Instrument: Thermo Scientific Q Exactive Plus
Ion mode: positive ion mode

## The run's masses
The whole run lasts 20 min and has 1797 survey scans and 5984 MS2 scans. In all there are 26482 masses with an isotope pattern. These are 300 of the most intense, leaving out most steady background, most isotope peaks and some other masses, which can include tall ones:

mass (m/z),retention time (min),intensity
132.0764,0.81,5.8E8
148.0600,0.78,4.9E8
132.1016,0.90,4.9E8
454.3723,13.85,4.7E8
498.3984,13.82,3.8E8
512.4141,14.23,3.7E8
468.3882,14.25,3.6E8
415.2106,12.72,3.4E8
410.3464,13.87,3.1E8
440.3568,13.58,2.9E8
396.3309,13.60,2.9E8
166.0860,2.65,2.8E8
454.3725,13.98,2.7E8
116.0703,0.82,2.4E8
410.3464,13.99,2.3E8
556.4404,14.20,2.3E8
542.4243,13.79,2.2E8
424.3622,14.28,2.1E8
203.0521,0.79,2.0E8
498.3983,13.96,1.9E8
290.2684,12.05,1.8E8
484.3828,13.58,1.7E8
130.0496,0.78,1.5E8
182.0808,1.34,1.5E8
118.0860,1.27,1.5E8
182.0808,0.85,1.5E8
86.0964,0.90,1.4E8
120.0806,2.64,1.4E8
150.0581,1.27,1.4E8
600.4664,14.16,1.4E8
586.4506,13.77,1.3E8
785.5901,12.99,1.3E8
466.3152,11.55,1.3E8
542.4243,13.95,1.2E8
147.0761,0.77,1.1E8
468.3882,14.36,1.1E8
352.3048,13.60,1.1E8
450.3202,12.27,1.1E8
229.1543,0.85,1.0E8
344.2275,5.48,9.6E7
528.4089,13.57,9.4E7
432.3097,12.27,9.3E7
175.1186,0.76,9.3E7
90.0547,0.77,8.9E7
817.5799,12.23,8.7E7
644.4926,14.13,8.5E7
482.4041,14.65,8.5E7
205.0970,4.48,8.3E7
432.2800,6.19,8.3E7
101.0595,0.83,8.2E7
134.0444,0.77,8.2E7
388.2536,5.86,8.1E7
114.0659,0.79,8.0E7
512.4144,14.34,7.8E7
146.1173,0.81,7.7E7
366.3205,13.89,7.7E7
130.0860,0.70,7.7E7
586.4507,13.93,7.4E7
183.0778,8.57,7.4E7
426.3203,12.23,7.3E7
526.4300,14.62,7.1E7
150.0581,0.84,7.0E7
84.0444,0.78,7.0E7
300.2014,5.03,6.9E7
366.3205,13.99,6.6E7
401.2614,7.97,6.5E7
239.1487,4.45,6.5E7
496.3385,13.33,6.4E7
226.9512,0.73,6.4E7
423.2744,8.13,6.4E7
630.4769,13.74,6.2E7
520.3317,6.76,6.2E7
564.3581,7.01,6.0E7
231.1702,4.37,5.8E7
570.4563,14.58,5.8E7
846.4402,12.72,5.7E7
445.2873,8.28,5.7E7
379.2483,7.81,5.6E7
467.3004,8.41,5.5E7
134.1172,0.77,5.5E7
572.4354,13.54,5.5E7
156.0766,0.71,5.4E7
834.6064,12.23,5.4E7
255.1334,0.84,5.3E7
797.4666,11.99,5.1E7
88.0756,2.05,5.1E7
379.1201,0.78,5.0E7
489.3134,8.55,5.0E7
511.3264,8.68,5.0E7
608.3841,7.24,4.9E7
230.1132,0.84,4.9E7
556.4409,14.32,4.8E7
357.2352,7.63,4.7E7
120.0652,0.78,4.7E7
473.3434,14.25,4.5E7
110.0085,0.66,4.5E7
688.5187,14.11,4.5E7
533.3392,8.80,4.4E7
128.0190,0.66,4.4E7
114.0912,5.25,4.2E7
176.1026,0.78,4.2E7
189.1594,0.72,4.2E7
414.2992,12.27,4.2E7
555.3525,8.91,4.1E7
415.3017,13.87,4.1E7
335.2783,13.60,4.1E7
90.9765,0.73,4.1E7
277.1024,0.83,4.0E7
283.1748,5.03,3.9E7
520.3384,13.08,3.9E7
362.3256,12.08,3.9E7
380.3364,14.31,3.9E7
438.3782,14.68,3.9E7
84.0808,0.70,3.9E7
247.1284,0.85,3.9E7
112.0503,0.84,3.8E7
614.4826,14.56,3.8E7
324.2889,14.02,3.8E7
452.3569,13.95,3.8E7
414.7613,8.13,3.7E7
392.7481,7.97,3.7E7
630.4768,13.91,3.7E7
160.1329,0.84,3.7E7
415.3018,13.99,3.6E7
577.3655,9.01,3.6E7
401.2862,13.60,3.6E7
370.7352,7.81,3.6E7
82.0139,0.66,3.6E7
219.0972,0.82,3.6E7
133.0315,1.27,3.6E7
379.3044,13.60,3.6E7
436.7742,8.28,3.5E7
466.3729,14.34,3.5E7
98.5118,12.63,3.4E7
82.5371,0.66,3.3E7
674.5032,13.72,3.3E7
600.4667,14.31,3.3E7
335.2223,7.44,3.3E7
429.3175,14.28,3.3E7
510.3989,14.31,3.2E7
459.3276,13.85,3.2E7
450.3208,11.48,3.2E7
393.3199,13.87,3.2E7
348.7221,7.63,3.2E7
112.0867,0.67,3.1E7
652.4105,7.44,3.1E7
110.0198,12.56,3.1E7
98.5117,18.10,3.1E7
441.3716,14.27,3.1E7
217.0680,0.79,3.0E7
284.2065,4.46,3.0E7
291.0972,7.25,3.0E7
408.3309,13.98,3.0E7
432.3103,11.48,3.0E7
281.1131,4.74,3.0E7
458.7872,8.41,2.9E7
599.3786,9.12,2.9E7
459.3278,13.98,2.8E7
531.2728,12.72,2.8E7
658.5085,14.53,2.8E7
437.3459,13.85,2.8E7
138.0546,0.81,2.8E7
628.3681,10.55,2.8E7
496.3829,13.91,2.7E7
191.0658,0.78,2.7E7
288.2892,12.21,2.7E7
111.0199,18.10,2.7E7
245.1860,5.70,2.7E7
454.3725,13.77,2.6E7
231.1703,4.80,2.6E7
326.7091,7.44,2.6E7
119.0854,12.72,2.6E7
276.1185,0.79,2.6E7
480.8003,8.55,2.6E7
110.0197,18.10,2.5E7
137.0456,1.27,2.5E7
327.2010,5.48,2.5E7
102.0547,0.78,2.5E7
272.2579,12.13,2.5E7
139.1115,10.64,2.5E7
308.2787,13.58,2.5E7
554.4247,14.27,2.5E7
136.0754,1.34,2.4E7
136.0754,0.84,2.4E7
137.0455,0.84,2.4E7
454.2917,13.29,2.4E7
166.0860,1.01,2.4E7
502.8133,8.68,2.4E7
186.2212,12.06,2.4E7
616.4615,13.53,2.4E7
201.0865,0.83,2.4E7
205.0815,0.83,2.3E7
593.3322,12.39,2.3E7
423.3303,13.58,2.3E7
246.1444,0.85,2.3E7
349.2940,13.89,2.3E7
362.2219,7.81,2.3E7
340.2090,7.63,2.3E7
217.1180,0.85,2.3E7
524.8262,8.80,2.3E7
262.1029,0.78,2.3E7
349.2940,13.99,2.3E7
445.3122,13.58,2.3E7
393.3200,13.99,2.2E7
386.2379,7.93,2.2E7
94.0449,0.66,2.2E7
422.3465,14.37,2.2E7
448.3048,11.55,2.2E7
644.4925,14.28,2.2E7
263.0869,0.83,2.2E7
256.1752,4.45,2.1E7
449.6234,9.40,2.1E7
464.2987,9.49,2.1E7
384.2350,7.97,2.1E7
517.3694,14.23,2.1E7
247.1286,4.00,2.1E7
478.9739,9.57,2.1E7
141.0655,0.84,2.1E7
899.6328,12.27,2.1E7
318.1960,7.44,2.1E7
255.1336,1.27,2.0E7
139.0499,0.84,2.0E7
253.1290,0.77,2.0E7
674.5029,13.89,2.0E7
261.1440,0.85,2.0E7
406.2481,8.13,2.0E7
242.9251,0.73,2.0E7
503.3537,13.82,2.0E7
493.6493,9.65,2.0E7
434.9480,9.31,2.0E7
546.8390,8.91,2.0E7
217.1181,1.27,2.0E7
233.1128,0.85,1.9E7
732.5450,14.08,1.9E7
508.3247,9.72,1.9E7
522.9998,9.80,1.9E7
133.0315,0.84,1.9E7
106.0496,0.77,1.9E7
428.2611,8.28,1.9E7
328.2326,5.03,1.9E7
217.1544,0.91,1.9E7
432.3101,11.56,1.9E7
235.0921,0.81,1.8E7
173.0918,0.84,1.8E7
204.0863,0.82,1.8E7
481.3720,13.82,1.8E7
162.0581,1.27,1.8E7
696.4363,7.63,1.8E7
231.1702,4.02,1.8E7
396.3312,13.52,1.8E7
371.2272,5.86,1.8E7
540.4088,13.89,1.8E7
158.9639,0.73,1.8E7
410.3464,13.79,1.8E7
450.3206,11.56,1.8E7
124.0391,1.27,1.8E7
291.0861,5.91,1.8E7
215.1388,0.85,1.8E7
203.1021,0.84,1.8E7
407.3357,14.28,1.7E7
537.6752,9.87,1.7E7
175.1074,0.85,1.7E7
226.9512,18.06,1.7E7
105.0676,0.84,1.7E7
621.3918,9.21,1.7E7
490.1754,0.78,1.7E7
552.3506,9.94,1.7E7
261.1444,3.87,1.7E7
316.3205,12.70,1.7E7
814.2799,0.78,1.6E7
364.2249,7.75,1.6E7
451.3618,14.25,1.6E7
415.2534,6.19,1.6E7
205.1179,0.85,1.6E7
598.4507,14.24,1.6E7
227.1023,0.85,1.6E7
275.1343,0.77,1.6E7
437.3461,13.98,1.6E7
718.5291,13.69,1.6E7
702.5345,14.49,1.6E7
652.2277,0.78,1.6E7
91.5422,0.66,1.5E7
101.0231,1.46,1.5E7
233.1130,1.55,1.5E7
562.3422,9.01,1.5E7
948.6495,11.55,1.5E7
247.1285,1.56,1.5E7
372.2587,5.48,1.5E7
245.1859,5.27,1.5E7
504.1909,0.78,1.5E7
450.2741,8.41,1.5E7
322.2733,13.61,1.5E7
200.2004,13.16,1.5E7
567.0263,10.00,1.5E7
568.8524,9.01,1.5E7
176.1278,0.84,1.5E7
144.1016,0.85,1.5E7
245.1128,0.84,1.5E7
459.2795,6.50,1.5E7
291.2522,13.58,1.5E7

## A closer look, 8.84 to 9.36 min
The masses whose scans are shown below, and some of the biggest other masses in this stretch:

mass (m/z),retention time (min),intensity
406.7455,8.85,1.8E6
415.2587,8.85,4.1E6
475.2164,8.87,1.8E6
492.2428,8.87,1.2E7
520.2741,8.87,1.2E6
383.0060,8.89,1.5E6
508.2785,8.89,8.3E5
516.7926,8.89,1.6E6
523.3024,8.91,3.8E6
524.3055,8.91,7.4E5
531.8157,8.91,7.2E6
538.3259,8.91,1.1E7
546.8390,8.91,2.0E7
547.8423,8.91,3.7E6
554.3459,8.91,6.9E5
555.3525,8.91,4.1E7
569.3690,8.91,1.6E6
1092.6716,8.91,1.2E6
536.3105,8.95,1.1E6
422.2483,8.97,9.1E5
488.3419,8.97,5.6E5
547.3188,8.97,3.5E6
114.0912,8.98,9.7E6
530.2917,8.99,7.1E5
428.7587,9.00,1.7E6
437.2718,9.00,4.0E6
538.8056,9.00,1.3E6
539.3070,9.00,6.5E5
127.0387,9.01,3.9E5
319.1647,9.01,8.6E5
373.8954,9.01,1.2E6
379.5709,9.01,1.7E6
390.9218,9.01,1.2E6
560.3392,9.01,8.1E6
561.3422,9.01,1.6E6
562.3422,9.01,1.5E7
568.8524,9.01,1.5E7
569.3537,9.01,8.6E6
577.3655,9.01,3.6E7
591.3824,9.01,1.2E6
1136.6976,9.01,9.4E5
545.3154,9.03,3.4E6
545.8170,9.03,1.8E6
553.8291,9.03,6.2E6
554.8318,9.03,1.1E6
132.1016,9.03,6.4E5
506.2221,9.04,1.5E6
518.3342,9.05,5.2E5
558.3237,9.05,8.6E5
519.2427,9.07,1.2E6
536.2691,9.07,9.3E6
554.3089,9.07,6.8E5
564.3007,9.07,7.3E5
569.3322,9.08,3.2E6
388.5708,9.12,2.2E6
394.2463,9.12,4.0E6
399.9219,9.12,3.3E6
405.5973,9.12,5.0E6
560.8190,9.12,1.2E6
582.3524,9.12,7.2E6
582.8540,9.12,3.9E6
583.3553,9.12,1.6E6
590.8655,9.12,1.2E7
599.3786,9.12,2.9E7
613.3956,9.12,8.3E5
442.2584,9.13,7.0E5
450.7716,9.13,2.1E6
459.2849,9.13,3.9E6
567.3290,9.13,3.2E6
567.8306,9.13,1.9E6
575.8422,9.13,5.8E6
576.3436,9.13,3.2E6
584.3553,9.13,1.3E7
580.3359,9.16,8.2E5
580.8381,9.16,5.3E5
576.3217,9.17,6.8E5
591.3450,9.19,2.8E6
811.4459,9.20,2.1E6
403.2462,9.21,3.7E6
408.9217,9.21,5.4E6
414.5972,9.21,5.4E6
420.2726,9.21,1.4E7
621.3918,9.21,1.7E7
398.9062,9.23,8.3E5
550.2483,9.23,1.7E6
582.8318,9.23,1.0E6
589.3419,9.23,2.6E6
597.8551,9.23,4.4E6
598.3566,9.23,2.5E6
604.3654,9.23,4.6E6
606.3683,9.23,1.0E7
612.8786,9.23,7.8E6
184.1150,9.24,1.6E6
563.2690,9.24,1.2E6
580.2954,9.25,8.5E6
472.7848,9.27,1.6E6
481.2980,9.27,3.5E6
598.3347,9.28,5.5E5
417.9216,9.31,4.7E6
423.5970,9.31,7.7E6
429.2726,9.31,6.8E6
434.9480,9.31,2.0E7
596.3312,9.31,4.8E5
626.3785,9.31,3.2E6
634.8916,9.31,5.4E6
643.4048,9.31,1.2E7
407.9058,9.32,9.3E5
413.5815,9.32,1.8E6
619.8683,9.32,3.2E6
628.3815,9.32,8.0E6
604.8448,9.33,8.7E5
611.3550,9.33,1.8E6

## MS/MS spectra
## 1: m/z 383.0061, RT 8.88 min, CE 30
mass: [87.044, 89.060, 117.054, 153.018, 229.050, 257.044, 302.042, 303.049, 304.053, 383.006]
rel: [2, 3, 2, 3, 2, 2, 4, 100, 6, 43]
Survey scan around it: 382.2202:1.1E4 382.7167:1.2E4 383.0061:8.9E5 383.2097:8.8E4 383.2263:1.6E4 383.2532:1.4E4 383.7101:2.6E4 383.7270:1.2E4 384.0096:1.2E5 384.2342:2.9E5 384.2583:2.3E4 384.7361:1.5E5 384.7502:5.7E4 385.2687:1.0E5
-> Tentatively O=c1c(O)c(-c2ccc(OS(=O)(=O)O)c(O)c2)oc2cc(O)cc(O)c12 or a related isomer (C15H10O10S, [M+H]+). Confidence 0.51. Likely class: Flavonoids.
Peak formulas, by exact mass:
383.006 C15H11O10S+ (precursor)
303.049 C15H11O7+ loss of SO3

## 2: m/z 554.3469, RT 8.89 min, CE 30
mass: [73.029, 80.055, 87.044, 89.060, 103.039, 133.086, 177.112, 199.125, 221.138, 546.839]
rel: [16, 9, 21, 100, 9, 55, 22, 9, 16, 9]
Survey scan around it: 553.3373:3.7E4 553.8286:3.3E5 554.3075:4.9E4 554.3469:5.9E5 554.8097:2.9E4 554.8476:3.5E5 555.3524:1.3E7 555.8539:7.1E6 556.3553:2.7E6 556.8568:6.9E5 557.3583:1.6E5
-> By mass alone: 103.039 C4H7O3+, 89.060 C4H9O2+, 87.044 C4H7O2+, 73.029 C3H5O2+. No formula scored well. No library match. The spectrum may be mixed.

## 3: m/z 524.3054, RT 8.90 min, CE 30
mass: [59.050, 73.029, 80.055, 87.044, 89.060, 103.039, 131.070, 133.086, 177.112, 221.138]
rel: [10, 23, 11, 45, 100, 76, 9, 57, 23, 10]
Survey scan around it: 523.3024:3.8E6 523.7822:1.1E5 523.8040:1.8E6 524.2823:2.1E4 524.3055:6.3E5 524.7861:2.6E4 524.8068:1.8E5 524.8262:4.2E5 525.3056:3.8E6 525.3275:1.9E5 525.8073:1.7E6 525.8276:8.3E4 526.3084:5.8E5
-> By mass alone: 131.070 C6H11O3+, 103.039 C4H7O3+, 89.060 C4H9O2+, 87.044 C4H7O2+, 73.029 C3H5O2+, 59.050 C3H7O+. No formula scored well. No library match. The spectrum may be mixed.

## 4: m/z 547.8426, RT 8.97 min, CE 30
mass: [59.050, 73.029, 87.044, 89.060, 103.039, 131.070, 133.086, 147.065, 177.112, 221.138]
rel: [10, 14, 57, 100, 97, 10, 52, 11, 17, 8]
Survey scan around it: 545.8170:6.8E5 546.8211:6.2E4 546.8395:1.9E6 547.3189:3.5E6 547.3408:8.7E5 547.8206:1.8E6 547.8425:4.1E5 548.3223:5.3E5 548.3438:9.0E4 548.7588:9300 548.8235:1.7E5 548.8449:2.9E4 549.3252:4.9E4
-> By mass alone: 131.070 C6H11O3+, 103.039 C4H7O3+, 89.060 C4H9O2+, 87.044 C4H7O2+, 73.029 C3H5O2+, 59.050 C3H7O+. No formula scored well. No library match. The spectrum may be mixed.

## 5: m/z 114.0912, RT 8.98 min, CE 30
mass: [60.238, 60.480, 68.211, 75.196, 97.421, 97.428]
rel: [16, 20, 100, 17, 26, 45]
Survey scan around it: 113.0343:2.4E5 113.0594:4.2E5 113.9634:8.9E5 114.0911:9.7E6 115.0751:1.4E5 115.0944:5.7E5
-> Tentative composition C6H12NO+. A better scan would help confirm this. Some main peaks are unassigned, so the spectrum may be mixed.

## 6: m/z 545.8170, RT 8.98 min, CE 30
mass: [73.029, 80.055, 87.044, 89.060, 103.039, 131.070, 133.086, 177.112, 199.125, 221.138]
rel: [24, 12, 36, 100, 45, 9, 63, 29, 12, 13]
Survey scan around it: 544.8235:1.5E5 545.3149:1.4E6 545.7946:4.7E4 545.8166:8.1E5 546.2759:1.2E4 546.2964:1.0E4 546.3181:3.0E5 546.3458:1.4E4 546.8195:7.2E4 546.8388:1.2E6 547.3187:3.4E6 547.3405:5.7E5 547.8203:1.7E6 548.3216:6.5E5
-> By mass alone: 103.039 C4H7O3+, 89.060 C4H9O2+, 87.044 C4H7O2+, 73.029 C3H5O2+. No formula scored well. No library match. The spectrum may be mixed.

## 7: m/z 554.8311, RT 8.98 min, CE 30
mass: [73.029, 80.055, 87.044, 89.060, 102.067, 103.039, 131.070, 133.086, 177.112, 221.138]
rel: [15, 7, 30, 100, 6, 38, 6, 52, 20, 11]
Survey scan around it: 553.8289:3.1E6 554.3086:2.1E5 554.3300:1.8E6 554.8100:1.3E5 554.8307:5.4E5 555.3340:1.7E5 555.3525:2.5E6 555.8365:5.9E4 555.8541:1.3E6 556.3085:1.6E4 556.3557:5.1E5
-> By mass alone: 131.070 C6H11O3+, 103.039 C4H7O3+, 89.060 C4H9O2+, 87.044 C4H7O2+, 73.029 C3H5O2+. No formula scored well. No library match. The spectrum may be mixed.

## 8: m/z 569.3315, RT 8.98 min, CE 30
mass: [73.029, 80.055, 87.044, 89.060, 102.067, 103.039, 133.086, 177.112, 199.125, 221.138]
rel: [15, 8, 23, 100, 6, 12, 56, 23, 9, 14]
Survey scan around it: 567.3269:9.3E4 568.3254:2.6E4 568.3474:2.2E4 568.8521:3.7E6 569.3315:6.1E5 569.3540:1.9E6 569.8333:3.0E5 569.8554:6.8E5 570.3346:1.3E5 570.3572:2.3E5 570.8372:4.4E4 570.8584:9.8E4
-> By mass alone: 103.039 C4H7O3+, 89.060 C4H9O2+, 87.044 C4H7O2+, 73.029 C3H5O2+. No formula scored well. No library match. The spectrum may be mixed.

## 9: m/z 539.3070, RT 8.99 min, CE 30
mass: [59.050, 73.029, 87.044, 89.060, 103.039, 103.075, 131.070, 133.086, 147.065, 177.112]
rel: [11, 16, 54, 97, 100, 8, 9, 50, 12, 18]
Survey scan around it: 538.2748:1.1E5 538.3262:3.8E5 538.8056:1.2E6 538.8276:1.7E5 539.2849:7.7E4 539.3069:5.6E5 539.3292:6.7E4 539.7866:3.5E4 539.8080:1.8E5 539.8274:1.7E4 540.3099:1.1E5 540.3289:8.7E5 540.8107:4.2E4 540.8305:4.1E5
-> By mass alone: 103.075 C5H11O2+, 103.039 C4H7O3+, 89.060 C4H9O2+, 87.044 C4H7O2+, 73.029 C3H5O2+, 59.050 C3H7O+. Formula candidates: C25H47O12+ 0.47; C26H43N4O8+ 0.10. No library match. The spectrum may be mixed.

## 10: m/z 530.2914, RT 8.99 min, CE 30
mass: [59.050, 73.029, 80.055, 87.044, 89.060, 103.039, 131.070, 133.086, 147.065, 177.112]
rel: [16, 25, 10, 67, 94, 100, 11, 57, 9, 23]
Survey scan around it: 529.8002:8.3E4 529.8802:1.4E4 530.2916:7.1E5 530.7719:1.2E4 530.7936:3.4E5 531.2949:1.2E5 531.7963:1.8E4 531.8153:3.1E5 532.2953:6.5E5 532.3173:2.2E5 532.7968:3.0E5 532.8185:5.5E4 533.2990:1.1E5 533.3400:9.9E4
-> By mass alone: 103.039 C4H7O3+, 89.060 C4H9O2+, 87.044 C4H7O2+, 73.029 C3H5O2+, 59.050 C3H7O+. No formula scored well. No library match.

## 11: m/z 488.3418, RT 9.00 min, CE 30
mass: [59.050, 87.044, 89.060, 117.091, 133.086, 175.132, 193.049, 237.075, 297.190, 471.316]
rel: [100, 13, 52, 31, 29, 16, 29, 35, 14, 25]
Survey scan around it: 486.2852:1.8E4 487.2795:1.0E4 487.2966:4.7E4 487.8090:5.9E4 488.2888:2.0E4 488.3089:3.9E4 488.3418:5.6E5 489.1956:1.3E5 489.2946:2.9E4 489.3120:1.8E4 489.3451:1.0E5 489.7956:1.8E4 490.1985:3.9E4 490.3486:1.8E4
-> Tentative composition C22H50NO10+. The call may need more than this one scan. Confidence 0.71.
Peak formulas, by exact mass:
471.316 C22H47O10+ loss of NH3
297.190 C13H29O7+
193.049 C10H9O4+
175.132 C9H19O3+
117.091 C6H13O2+
89.060 C4H9O2+
87.044 C4H7O2+
59.050 C3H7O+
Structure candidates for C22H46O10 [M+NH4]+, most likely first:
CC(C)(C)OCCOCCOCCOCCOCCOCCOCCOCCOCCO (0.22)
CCCCOCCOCCOCCOCCOCCOCCOCCOCCOCCO (0.08)
CCC(C)OCCOCCOCCOCCOCCOCCOCCOCCOCCO (0.04)
other (0.66)

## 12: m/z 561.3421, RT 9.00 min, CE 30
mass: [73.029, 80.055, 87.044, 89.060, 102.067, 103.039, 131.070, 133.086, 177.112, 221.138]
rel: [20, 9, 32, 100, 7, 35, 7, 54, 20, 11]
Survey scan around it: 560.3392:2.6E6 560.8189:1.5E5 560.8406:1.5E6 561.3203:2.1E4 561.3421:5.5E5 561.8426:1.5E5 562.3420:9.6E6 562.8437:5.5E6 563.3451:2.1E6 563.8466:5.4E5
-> By mass alone: 131.070 C6H11O3+, 103.039 C4H7O3+, 89.060 C4H9O2+, 87.044 C4H7O2+, 73.029 C3H5O2+. No formula scored well. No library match. The spectrum may be mixed.

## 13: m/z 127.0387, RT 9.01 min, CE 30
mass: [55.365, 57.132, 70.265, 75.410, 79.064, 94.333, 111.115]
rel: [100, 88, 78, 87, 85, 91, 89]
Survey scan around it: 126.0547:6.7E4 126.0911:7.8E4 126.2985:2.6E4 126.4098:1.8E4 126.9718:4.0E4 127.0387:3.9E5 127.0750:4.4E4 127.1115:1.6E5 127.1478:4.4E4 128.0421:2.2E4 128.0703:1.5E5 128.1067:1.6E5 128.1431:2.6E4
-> The ion is C6H7O3+. This ion alone may not settle the call. Some main peaks are unassigned, so the spectrum may be mixed.

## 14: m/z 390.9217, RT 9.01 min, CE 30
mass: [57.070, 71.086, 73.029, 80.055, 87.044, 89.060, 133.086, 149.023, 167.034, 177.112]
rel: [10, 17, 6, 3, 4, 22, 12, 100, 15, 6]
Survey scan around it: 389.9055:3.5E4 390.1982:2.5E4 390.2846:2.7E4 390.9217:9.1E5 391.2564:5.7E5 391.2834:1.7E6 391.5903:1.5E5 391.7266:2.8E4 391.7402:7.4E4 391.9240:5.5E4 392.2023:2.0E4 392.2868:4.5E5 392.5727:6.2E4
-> By mass alone: 89.060 C4H9O2+, 73.029 C3H5O2+, 71.086 C5H11+, 57.070 C4H9+. No formula scored well. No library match. The spectrum may be mixed.

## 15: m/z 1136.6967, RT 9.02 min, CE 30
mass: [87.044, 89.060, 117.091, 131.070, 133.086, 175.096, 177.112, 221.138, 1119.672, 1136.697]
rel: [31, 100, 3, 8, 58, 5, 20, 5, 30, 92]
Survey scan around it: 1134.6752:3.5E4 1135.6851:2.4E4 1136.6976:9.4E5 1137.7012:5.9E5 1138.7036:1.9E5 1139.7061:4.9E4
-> Tentatively OCCOCCOCCOCCOCCOCCOCCOCCOCCOCCOCCOCCOCCOCCOCCOCCOCCOCCOCCOCCOCCOCCOCCOCCOCCO (C50H102O26, [M+NH4]+). Confidence 0.65.
Peak formulas, by exact mass:
1136.697 C50H106NO26+ (precursor)
1119.672 C50H103O26+ loss of NH3
221.138 C10H21O5+
177.112 C8H17O4+
175.096 C8H15O4+
131.070 C6H11O3+
89.060 C4H9O2+
87.044 C4H7O2+
Structure candidates for C50H102O26 [M+NH4]+, most likely first:
OCCOCCOCCOCCOCCOCCOCCOCCOCCOCCOCCOCCOCCOCCOCCOCCOCCOCCOCCOCCOCCOCCOCCOCCOCCO (0.65)
other (0.35)

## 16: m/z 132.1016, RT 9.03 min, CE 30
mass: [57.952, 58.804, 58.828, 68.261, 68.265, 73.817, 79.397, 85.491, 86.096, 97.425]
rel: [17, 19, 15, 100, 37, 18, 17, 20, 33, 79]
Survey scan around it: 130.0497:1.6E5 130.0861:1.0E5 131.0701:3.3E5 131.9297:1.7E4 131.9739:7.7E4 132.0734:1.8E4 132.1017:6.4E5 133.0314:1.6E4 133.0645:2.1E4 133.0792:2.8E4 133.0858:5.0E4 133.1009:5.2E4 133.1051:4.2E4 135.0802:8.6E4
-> The ion is C6H14NO2+. A better scan would help confirm this. Some main peaks are unassigned, so the spectrum may be mixed.

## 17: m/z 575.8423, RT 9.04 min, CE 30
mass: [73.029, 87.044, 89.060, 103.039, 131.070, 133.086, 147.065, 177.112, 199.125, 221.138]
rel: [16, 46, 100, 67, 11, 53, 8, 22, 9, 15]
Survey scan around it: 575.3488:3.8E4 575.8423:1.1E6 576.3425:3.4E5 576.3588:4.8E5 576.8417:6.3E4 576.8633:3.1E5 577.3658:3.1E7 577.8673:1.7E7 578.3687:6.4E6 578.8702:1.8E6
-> Likely multiply charged ion. This ion alone may not settle the call. Confidence 0.90.

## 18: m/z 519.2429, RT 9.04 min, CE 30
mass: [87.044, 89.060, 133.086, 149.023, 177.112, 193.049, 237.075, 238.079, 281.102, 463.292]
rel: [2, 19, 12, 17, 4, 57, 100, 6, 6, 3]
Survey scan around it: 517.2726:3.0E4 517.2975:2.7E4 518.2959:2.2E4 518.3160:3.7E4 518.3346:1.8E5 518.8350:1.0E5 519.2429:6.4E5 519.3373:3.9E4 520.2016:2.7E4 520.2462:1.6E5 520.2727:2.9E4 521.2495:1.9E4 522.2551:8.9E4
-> Tentatively O=C(OCCOCCOCCOCCO)c1ccc(C(=O)OCCOCCOCCOCCO)cc1 or a related isomer (C24H38O12, [M+H]+). Confidence 0.52.
Peak formulas, by exact mass:
281.102 C14H17O6+
237.075 C12H13O5+
193.049 C10H9O4+
149.023 C8H5O3+
89.060 C4H9O2+
Structure candidates for C24H38O12 [M+H]+, most likely first:
O=C(OCCOCCOCCOCCO)c1ccc(C(=O)OCCOCCOCCOCCO)cc1 (0.39)
O=C(OCCOCCOCCOCCO)c1ccccc1C(=O)OCCOCCOCCOCCO (0.14)
other (0.47)

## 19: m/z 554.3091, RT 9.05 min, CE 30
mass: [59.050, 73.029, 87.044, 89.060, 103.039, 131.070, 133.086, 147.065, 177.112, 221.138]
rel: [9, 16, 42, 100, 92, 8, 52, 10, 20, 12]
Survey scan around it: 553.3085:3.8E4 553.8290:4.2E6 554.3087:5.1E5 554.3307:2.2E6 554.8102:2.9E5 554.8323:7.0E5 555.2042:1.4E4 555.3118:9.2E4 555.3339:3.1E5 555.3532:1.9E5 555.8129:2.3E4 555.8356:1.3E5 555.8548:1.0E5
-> By mass alone: 131.070 C6H11O3+, 103.039 C4H7O3+, 89.060 C4H9O2+, 87.044 C4H7O2+, 73.029 C3H5O2+, 59.050 C3H7O+. Formula candidates: C25H49NO10P+ 0.21; C32H44NO7+ 0.14. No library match. The spectrum may be mixed.

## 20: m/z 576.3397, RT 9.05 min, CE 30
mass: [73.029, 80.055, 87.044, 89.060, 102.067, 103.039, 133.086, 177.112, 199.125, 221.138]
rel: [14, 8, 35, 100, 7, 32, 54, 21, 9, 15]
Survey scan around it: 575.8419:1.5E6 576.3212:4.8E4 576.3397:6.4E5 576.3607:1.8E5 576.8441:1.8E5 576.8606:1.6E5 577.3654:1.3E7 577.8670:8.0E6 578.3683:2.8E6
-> By mass alone: 103.039 C4H7O3+, 89.060 C4H9O2+, 87.044 C4H7O2+, 73.029 C3H5O2+. No formula scored well. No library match. The spectrum may be mixed.

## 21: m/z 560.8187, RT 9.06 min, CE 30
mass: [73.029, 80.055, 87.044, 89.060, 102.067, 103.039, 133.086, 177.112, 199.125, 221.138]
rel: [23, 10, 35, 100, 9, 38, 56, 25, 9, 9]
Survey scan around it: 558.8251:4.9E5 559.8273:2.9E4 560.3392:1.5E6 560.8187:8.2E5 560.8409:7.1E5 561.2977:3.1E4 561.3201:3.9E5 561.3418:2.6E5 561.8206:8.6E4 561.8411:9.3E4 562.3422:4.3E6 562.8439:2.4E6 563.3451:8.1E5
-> By mass alone: 103.039 C4H7O3+, 89.060 C4H9O2+, 87.044 C4H7O2+, 73.029 C3H5O2+. No formula scored well. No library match. The spectrum may be mixed.

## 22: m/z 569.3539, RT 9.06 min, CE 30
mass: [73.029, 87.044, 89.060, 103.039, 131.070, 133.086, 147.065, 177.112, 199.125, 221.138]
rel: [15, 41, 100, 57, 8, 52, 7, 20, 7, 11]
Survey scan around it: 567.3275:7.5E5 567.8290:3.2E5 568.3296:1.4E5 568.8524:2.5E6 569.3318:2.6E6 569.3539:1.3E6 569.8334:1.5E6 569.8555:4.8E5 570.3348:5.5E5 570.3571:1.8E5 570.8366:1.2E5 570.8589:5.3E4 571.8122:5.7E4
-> By mass alone: 131.070 C6H11O3+, 103.039 C4H7O3+, 89.060 C4H9O2+, 87.044 C4H7O2+, 73.029 C3H5O2+. Formula candidates: C27H53O12+ 0.21. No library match. The spectrum may be mixed.

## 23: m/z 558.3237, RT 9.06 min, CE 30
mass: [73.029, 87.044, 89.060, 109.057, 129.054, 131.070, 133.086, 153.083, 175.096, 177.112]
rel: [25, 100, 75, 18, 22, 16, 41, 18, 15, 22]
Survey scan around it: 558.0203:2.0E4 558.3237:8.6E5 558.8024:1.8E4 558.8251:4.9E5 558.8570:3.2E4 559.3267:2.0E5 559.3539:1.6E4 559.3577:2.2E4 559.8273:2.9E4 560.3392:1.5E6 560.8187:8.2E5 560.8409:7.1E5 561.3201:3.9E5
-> By mass alone: 131.070 C6H11O3+, 129.054 C6H9O3+, 89.060 C4H9O2+, 87.044 C4H7O2+, 73.029 C3H5O2+. No formula scored well. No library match.

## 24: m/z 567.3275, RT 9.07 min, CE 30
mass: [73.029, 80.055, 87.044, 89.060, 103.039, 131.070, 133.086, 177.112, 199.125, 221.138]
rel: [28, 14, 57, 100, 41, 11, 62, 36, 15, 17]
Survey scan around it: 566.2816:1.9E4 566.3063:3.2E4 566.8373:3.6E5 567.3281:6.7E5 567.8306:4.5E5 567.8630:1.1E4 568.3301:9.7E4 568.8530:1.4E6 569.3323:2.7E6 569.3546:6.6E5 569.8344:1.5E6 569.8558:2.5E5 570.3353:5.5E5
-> By mass alone: 131.070 C6H11O3+, 103.039 C4H7O3+, 89.060 C4H9O2+, 87.044 C4H7O2+, 73.029 C3H5O2+. Formula candidates: C27H52O10P+ 0.18. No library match. The spectrum may be mixed.

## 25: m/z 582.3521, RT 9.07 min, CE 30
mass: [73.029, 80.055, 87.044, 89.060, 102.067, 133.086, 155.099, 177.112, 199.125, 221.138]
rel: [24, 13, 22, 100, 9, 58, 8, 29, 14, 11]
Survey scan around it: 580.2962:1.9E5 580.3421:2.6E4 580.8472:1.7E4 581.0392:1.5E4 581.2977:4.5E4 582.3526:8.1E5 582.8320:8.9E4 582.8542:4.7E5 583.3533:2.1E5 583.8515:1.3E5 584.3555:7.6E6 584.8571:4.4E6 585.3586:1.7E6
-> Likely multiply charged ion. This ion alone may not settle the call. Confidence 0.90.

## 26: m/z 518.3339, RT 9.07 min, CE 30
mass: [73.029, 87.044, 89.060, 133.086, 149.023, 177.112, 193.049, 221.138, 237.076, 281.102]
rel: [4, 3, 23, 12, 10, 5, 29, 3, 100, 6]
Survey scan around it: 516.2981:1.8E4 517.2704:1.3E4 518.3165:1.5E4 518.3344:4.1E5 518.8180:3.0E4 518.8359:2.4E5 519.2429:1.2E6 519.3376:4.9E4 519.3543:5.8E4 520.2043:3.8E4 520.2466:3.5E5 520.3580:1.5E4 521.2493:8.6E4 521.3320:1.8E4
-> By mass alone: 89.060 C4H9O2+. No formula scored well. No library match.

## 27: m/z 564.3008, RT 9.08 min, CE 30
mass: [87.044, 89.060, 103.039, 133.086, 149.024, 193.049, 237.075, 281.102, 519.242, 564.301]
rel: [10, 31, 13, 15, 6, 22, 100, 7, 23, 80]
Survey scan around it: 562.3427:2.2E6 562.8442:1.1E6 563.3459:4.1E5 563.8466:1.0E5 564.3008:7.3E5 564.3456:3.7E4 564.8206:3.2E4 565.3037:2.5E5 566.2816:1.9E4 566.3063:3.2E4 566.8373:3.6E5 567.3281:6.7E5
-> Tentative composition C26H46NO12+. Confidence 0.82.
Peak formulas, by exact mass:
564.301 C26H46NO12+ (precursor)
519.242 C24H39O12+ loss of C2H7N
281.102 C14H17O6+
237.075 C12H13O5+
193.049 C10H9O4+
149.024 C8H5O3+
103.039 C4H7O3+
89.060 C4H9O2+
87.044 C4H7O2+

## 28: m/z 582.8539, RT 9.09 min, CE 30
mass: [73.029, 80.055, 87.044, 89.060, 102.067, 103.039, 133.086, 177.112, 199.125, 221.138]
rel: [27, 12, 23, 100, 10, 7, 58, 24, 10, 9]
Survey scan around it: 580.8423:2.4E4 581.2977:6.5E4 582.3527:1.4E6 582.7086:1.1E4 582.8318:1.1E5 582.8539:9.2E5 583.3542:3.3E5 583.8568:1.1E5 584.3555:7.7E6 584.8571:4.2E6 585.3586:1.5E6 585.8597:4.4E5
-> By mass alone: 103.039 C4H7O3+, 89.060 C4H9O2+, 87.044 C4H7O2+, 73.029 C3H5O2+. No formula scored well. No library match. The spectrum may be mixed.

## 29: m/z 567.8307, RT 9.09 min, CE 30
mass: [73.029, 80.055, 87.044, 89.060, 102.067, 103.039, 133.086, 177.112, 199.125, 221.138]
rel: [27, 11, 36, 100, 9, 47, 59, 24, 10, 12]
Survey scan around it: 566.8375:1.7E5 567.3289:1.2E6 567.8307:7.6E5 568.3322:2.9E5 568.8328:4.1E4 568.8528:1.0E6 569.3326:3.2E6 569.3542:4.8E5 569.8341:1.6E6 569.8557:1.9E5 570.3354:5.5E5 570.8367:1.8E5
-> By mass alone: 103.039 C4H7O3+, 89.060 C4H9O2+, 87.044 C4H7O2+, 73.029 C3H5O2+. No formula scored well. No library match. The spectrum may be mixed.

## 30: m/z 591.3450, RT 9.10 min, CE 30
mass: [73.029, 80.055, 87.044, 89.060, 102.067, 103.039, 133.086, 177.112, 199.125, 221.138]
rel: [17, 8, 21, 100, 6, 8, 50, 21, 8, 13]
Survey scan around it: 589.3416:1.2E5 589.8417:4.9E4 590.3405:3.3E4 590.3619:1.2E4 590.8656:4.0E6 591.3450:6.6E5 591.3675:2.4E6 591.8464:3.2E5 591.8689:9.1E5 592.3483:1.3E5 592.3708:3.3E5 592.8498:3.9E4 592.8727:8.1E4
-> By mass alone: 103.039 C4H7O3+, 89.060 C4H9O2+, 87.044 C4H7O2+, 73.029 C3H5O2+. Formula candidates: C33H52O7P+ 0.48. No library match. The spectrum may be mixed.

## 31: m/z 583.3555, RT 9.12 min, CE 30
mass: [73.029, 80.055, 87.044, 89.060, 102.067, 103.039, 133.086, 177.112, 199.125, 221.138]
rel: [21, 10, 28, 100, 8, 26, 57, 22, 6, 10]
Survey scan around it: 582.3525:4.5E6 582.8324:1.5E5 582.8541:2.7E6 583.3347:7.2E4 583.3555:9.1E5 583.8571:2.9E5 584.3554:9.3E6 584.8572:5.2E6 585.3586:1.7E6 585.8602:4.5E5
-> By mass alone: 103.039 C4H7O3+, 89.060 C4H9O2+, 87.044 C4H7O2+, 73.029 C3H5O2+. No formula scored well. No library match. The spectrum may be mixed.

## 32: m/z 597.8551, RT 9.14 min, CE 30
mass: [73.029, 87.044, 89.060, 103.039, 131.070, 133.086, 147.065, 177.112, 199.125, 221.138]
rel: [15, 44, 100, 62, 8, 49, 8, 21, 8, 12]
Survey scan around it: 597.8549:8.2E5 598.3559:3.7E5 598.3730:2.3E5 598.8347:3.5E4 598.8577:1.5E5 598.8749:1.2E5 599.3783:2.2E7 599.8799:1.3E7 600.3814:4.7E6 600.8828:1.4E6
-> Likely multiply charged ion. This ion alone may not settle the call. Confidence 0.90.

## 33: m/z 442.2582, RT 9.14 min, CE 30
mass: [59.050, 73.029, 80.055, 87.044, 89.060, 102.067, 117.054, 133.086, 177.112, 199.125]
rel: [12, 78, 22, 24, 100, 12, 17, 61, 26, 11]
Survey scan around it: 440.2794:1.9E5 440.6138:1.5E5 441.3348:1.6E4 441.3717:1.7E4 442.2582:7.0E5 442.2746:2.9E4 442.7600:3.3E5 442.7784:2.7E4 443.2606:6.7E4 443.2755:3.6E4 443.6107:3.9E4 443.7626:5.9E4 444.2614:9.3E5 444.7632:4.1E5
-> By mass alone: 117.054 C5H9O3+, 89.060 C4H9O2+, 87.044 C4H7O2+, 73.029 C3H5O2+, 59.050 C3H7O+. No formula scored well. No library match.

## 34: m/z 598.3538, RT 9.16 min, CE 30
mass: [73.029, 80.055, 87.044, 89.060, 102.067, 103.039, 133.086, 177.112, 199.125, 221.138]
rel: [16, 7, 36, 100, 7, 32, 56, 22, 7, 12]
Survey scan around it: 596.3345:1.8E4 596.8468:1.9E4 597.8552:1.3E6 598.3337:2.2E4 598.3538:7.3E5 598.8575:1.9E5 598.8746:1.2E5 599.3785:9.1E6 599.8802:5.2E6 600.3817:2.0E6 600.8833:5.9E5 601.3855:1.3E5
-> Formula candidates: C28H57NO8PS+ 0.57. If right, neutral C28H56NO8PS, [M+H]+. If C28H57NO8PS+: fragment formulas: 103.039 C4H7O3+, 87.044 C4H7O2+, 73.029 C3H5O2+. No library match. The spectrum may be mixed.

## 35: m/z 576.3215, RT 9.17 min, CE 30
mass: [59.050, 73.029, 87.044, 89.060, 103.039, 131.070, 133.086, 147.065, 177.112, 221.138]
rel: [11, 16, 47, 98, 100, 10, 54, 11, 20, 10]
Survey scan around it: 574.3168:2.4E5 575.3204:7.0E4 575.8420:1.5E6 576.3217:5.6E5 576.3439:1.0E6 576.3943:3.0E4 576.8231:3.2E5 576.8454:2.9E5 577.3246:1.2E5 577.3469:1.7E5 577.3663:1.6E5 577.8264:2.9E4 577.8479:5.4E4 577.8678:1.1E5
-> Ion C24H50NO14+, likely [M+NH4]+ of C24H46O14; structure open. Confidence 0.80. The spectrum may be mixed.
Peak formulas, by exact mass:
221.138 C10H21O5+
177.112 C8H17O4+
147.065 C6H11O4+
131.070 C6H11O3+
103.039 C4H7O3+
89.060 C4H9O2+
87.044 C4H7O2+
73.029 C3H5O2+
59.050 C3H7O+
Structure candidates for C24H46O14 [M+NH4]+, most likely first:
COC(=O)CCOCCOCCOCCOCCOCCOCCOCCOCCOCCOCC(=O)O (0.14)
O=CCOCCOCCOCCOCCOCCOCCOCCOCCOCCOCCOCC(=O)O (0.14)
CC(=O)OCCOCCOCCOCCOCCOCCOCCOCCOCCOCCOCC(=O)O (0.14)
COC(=O)COCCOCCOCCOCCOCCOCCOCCOCCOCCOCC(=O)OC (0.04)
other (0.54)

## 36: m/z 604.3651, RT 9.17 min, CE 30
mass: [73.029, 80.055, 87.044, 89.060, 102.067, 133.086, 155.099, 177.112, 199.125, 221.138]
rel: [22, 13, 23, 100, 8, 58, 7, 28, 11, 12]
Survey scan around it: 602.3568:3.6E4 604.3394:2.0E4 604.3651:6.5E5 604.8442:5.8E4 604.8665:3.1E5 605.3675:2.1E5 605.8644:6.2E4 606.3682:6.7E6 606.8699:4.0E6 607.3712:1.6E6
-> Likely multiply charged ion. This ion alone may not settle the call. Confidence 0.90.

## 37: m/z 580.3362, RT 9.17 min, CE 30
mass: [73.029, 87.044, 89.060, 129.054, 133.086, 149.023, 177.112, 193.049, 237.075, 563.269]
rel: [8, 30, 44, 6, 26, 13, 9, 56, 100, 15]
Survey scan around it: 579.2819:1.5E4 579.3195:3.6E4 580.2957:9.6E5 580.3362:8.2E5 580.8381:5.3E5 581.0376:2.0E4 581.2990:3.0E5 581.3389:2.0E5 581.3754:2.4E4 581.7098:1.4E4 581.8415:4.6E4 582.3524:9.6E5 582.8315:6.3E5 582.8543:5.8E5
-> By mass alone: 129.054 C6H9O3+, 89.060 C4H9O2+, 87.044 C4H7O2+, 73.029 C3H5O2+. No formula scored well. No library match. The spectrum may be mixed.

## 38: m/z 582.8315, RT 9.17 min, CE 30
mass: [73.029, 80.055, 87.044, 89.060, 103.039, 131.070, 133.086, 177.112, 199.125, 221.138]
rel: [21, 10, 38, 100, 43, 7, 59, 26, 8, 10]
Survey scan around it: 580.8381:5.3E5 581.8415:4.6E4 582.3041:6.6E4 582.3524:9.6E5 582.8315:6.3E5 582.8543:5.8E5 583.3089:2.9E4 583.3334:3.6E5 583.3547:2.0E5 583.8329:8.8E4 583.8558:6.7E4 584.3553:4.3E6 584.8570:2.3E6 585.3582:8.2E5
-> By mass alone: 103.039 C4H7O3+, 89.060 C4H9O2+, 87.044 C4H7O2+, 73.029 C3H5O2+. No formula scored well. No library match. The spectrum may be mixed.

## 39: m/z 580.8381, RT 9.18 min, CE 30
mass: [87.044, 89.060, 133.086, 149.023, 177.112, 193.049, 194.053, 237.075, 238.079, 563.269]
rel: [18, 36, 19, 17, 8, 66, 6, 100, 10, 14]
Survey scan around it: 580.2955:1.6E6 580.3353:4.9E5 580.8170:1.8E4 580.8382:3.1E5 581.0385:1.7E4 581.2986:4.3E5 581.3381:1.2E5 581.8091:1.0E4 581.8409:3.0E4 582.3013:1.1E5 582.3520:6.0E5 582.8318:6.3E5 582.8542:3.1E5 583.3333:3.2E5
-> By mass alone: 89.060 C4H9O2+, 87.044 C4H7O2+. No formula scored well. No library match. The spectrum may be mixed.

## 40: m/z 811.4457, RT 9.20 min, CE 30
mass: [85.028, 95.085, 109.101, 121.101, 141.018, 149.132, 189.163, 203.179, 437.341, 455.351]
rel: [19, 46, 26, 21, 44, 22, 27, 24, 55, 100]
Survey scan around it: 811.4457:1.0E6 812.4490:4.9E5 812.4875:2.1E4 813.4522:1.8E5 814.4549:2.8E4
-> Likely Spinasaponin B, CC1(C)CCC2(C(=O)O)CCC3(C)C(=CCC4C5(C)CCC(OC6OC(C(=O)O)C(O)C(OC7OC(CO)C(O)C(O)C7O)C6O)C(C)(CO)C5CCC43C)C2C1 or a close isomer (C42H66O15, [M+H]+). Confidence 0.90. Likely class: Prenol lipids.
Peak formulas, by exact mass:
455.351 C30H47O3+
437.341 C30H45O2+
203.179 C15H23+
189.163 C14H21+
149.132 C11H17+
141.018 C6H5O4+
121.101 C9H13+
109.101 C8H13+
95.085 C7H11+
85.028 C4H5O2+

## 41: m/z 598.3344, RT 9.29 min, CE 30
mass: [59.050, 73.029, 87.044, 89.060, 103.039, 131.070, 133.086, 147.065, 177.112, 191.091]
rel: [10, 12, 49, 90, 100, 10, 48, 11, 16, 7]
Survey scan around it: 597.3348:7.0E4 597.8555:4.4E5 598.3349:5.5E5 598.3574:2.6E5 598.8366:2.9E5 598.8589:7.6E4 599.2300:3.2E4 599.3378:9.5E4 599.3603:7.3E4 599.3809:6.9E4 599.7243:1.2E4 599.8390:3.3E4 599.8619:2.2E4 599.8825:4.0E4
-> Formula candidates: C27H53NO11P+ 0.77. If right, neutral C27H52NO11P, [M+H]+. If C27H53NO11P+: fragments: 191.091 C8H15O5+, 177.112 C8H17O4+, 147.065 C6H11O4+, 131.070 C6H11O3+, 103.039 C4H7O3+, 89.060 C4H9O2+, 87.044 C4H7O2+, 73.029 C3H5O2+, 59.050 C3H7O+. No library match. The spectrum may be mixed.

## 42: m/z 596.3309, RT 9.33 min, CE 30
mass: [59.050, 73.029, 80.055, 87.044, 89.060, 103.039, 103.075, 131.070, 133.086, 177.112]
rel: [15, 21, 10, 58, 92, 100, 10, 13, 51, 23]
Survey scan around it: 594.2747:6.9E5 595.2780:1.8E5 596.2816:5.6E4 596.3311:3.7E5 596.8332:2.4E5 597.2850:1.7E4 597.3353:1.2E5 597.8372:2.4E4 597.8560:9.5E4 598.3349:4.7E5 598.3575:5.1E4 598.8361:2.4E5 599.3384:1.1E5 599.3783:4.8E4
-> By mass alone: 131.070 C6H11O3+, 103.075 C5H11O2+, 103.039 C4H7O3+, 89.060 C4H9O2+, 87.044 C4H7O2+, 73.029 C3H5O2+, 59.050 C3H7O+. No formula scored well. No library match.

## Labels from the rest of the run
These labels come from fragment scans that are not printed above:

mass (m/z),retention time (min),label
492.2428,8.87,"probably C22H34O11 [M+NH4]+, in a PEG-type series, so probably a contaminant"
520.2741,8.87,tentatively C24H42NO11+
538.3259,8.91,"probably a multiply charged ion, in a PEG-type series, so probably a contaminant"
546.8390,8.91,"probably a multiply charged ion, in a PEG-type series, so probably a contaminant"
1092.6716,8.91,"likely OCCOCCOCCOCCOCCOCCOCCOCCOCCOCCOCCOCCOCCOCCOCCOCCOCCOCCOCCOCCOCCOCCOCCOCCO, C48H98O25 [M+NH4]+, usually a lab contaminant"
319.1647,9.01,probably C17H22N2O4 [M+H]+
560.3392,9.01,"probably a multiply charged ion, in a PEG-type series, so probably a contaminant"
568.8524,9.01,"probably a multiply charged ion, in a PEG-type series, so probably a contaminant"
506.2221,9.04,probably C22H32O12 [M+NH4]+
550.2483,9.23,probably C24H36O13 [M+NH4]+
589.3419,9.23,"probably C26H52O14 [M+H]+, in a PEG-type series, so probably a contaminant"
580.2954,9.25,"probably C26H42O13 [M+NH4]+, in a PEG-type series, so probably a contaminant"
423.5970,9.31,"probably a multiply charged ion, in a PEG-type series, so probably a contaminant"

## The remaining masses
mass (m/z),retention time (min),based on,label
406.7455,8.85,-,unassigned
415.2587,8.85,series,"probably an ethoxylated polymer, one of a series with steps of C2H4O"
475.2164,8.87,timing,"probably [M+H]+ of the molecule that gives 492.2428 (C22H34O11), in a PEG-type series, so probably a contaminant"
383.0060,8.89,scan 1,"tentatively O=c1c(O)c(-c2ccc(OS(=O)(=O)O)c(O)c2)oc2cc(O)cc(O)c12 or an isomer, C15H10O10S [M+H]+"
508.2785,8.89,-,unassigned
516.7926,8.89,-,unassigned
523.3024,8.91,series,"probably an ethoxylated polymer, one of a series with steps of C2H4O"
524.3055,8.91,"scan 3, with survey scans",probably an isotope peak of 523.3024
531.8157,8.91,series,"probably an ethoxylated polymer, one of a series with steps of C2H4O"
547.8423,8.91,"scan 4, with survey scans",probably an isotope peak of 546.8390
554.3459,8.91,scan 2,unassigned
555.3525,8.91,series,"probably an ethoxylated polymer, one of a series with steps of C2H4O"
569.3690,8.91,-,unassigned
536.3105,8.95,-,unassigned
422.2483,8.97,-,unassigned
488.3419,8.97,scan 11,tentatively C22H50NO10+
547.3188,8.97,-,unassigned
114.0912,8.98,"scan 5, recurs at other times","tentatively C6H12NO+ (the spectrum may be mixed) (perhaps background, or a peak's tail)"
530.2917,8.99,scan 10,unassigned
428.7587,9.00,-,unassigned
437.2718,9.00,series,"probably an ethoxylated polymer, one of a series with steps of C2H4O"
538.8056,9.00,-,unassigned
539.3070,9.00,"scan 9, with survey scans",probably an isotope peak of 538.8056
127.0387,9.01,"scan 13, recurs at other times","probably C6H7O3+ (the spectrum may be mixed) (perhaps background, or a peak's tail)"
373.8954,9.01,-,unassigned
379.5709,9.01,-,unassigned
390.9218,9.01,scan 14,unassigned
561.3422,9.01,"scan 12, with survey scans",probably an isotope peak of 560.3392
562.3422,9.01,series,"probably an ethoxylated polymer, one of a series with steps of C2H4O"
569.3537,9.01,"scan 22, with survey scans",probably an isotope peak of 568.8524
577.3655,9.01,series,"probably an ethoxylated polymer, one of a series with steps of C2H4O"
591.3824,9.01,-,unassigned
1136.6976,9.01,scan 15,"tentatively OCCOCCOCCOCCOCCOCCOCCOCCOCCOCCOCCOCCOCCOCCOCCOCCOCCOCCOCCOCCOCCOCCOCCOCCOCCO, C50H102O26 [M+NH4]+, usually a lab contaminant"
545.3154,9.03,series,"probably an ethoxylated polymer, one of a series with steps of C2H4O"
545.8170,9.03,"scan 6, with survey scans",probably an isotope peak of 545.3154
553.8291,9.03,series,"probably an ethoxylated polymer, one of a series with steps of C2H4O"
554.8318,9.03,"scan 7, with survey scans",probably an isotope peak of 553.8291
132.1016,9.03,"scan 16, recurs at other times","probably C6H14NO2+ (the spectrum may be mixed) (perhaps background, or a peak's tail)"
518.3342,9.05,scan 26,unassigned
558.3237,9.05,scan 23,unassigned
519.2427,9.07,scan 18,"tentatively O=C(OCCOCCOCCOCCO)c1ccc(C(=O)OCCOCCOCCOCCO)cc1 or an isomer, C24H38O12 [M+H]+, usually a lab contaminant"
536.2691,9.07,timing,"probably [M+NH4]+ of the molecule that gives 519.2427 (C24H38O12), usually a lab contaminant"
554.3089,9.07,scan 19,unassigned
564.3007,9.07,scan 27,tentatively C26H46NO12+
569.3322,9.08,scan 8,unassigned
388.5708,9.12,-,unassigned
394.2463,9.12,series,"probably an ethoxylated polymer, one of a series with steps of C2H4O"
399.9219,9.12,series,"probably an ethoxylated polymer, one of a series with steps of C2H4O"
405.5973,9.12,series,"probably an ethoxylated polymer, one of a series with steps of C2H4O"
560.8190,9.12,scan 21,unassigned
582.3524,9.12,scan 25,"probably a multiply charged ion, in a PEG-type series, so probably a contaminant"
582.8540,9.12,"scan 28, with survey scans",probably an isotope peak of 582.3524
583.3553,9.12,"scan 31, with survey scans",probably an isotope peak of 582.3524
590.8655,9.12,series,"probably an ethoxylated polymer, one of a series with steps of C2H4O"
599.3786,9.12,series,"probably an ethoxylated polymer, one of a series with steps of C2H4O"
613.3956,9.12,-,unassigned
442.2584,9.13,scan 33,unassigned
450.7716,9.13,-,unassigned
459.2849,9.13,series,"probably an ethoxylated polymer, one of a series with steps of C2H4O"
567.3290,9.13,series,"probably an ethoxylated polymer, one of a series with steps of C2H4O"
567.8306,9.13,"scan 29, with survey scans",probably an isotope peak of 567.3290
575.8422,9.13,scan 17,"probably a multiply charged ion, in a PEG-type series, so probably a contaminant"
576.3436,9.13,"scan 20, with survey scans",probably an isotope peak of 575.8422
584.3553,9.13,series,"probably an ethoxylated polymer, one of a series with steps of C2H4O"
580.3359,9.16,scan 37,unassigned
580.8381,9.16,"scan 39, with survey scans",probably an isotope peak of 580.3359
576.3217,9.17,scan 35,probably C24H46O14 [M+NH4]+ (the spectrum may be mixed)
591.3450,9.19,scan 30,unassigned
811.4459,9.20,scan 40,"likely Spinasaponin B or an isomer, C42H66O15 [M+H]+"
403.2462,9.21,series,"probably an ethoxylated polymer, one of a series with steps of C2H4O"
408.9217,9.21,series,"probably an ethoxylated polymer, one of a series with steps of C2H4O"
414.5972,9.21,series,"probably an ethoxylated polymer, one of a series with steps of C2H4O"
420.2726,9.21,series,"probably an ethoxylated polymer, one of a series with steps of C2H4O"
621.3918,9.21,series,"probably an ethoxylated polymer, one of a series with steps of C2H4O"
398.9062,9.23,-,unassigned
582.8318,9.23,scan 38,unassigned
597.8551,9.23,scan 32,"probably a multiply charged ion, in a PEG-type series, so probably a contaminant"
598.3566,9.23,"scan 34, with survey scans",probably an isotope peak of 597.8551
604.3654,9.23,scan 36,"probably a multiply charged ion, in a PEG-type series, so probably a contaminant"
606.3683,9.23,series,"probably an ethoxylated polymer, one of a series with steps of C2H4O"
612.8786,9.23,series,"probably an ethoxylated polymer, one of a series with steps of C2H4O"
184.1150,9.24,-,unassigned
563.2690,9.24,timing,"probably [M+H]+ of the molecule that gives 580.2954 (C26H42O13), in a PEG-type series, so probably a contaminant"
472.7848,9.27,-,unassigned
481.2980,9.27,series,"probably an ethoxylated polymer, one of a series with steps of C2H4O"
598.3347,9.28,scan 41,unassigned
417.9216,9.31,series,"probably an ethoxylated polymer, one of a series with steps of C2H4O"
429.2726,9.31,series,"probably an ethoxylated polymer, one of a series with steps of C2H4O"
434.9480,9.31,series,"probably an ethoxylated polymer, one of a series with steps of C2H4O"
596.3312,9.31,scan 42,unassigned
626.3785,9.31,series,"probably an ethoxylated polymer, one of a series with steps of C2H4O"
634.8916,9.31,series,"probably an ethoxylated polymer, one of a series with steps of C2H4O"
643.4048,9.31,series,"probably an ethoxylated polymer, one of a series with steps of C2H4O"
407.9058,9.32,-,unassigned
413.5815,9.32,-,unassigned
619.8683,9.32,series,"probably an ethoxylated polymer, one of a series with steps of C2H4O"
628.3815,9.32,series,"probably an ethoxylated polymer, one of a series with steps of C2H4O"
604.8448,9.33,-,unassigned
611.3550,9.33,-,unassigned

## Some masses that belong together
- At 8.87 min, 2 masses probably come from one molecule, C22H34O11, in a PEG-type series, so probably a contaminant: 492.2428 [M+NH4]+ and 475.2164 [M+H]+.
- At 9.07 min, 2 masses probably come from one molecule, tentatively O=C(OCCOCCOCCOCCO)c1ccc(C(=O)OCCOCCOCCOCCO)cc1 or an isomer (C24H38O12), usually a lab contaminant: 519.2427 [M+H]+ and 536.2691 [M+NH4]+.
- At 9.25 min, 2 masses probably come from one molecule, C26H42O13, in a PEG-type series, so probably a contaminant: 580.2954 [M+NH4]+ and 563.2690 [M+H]+.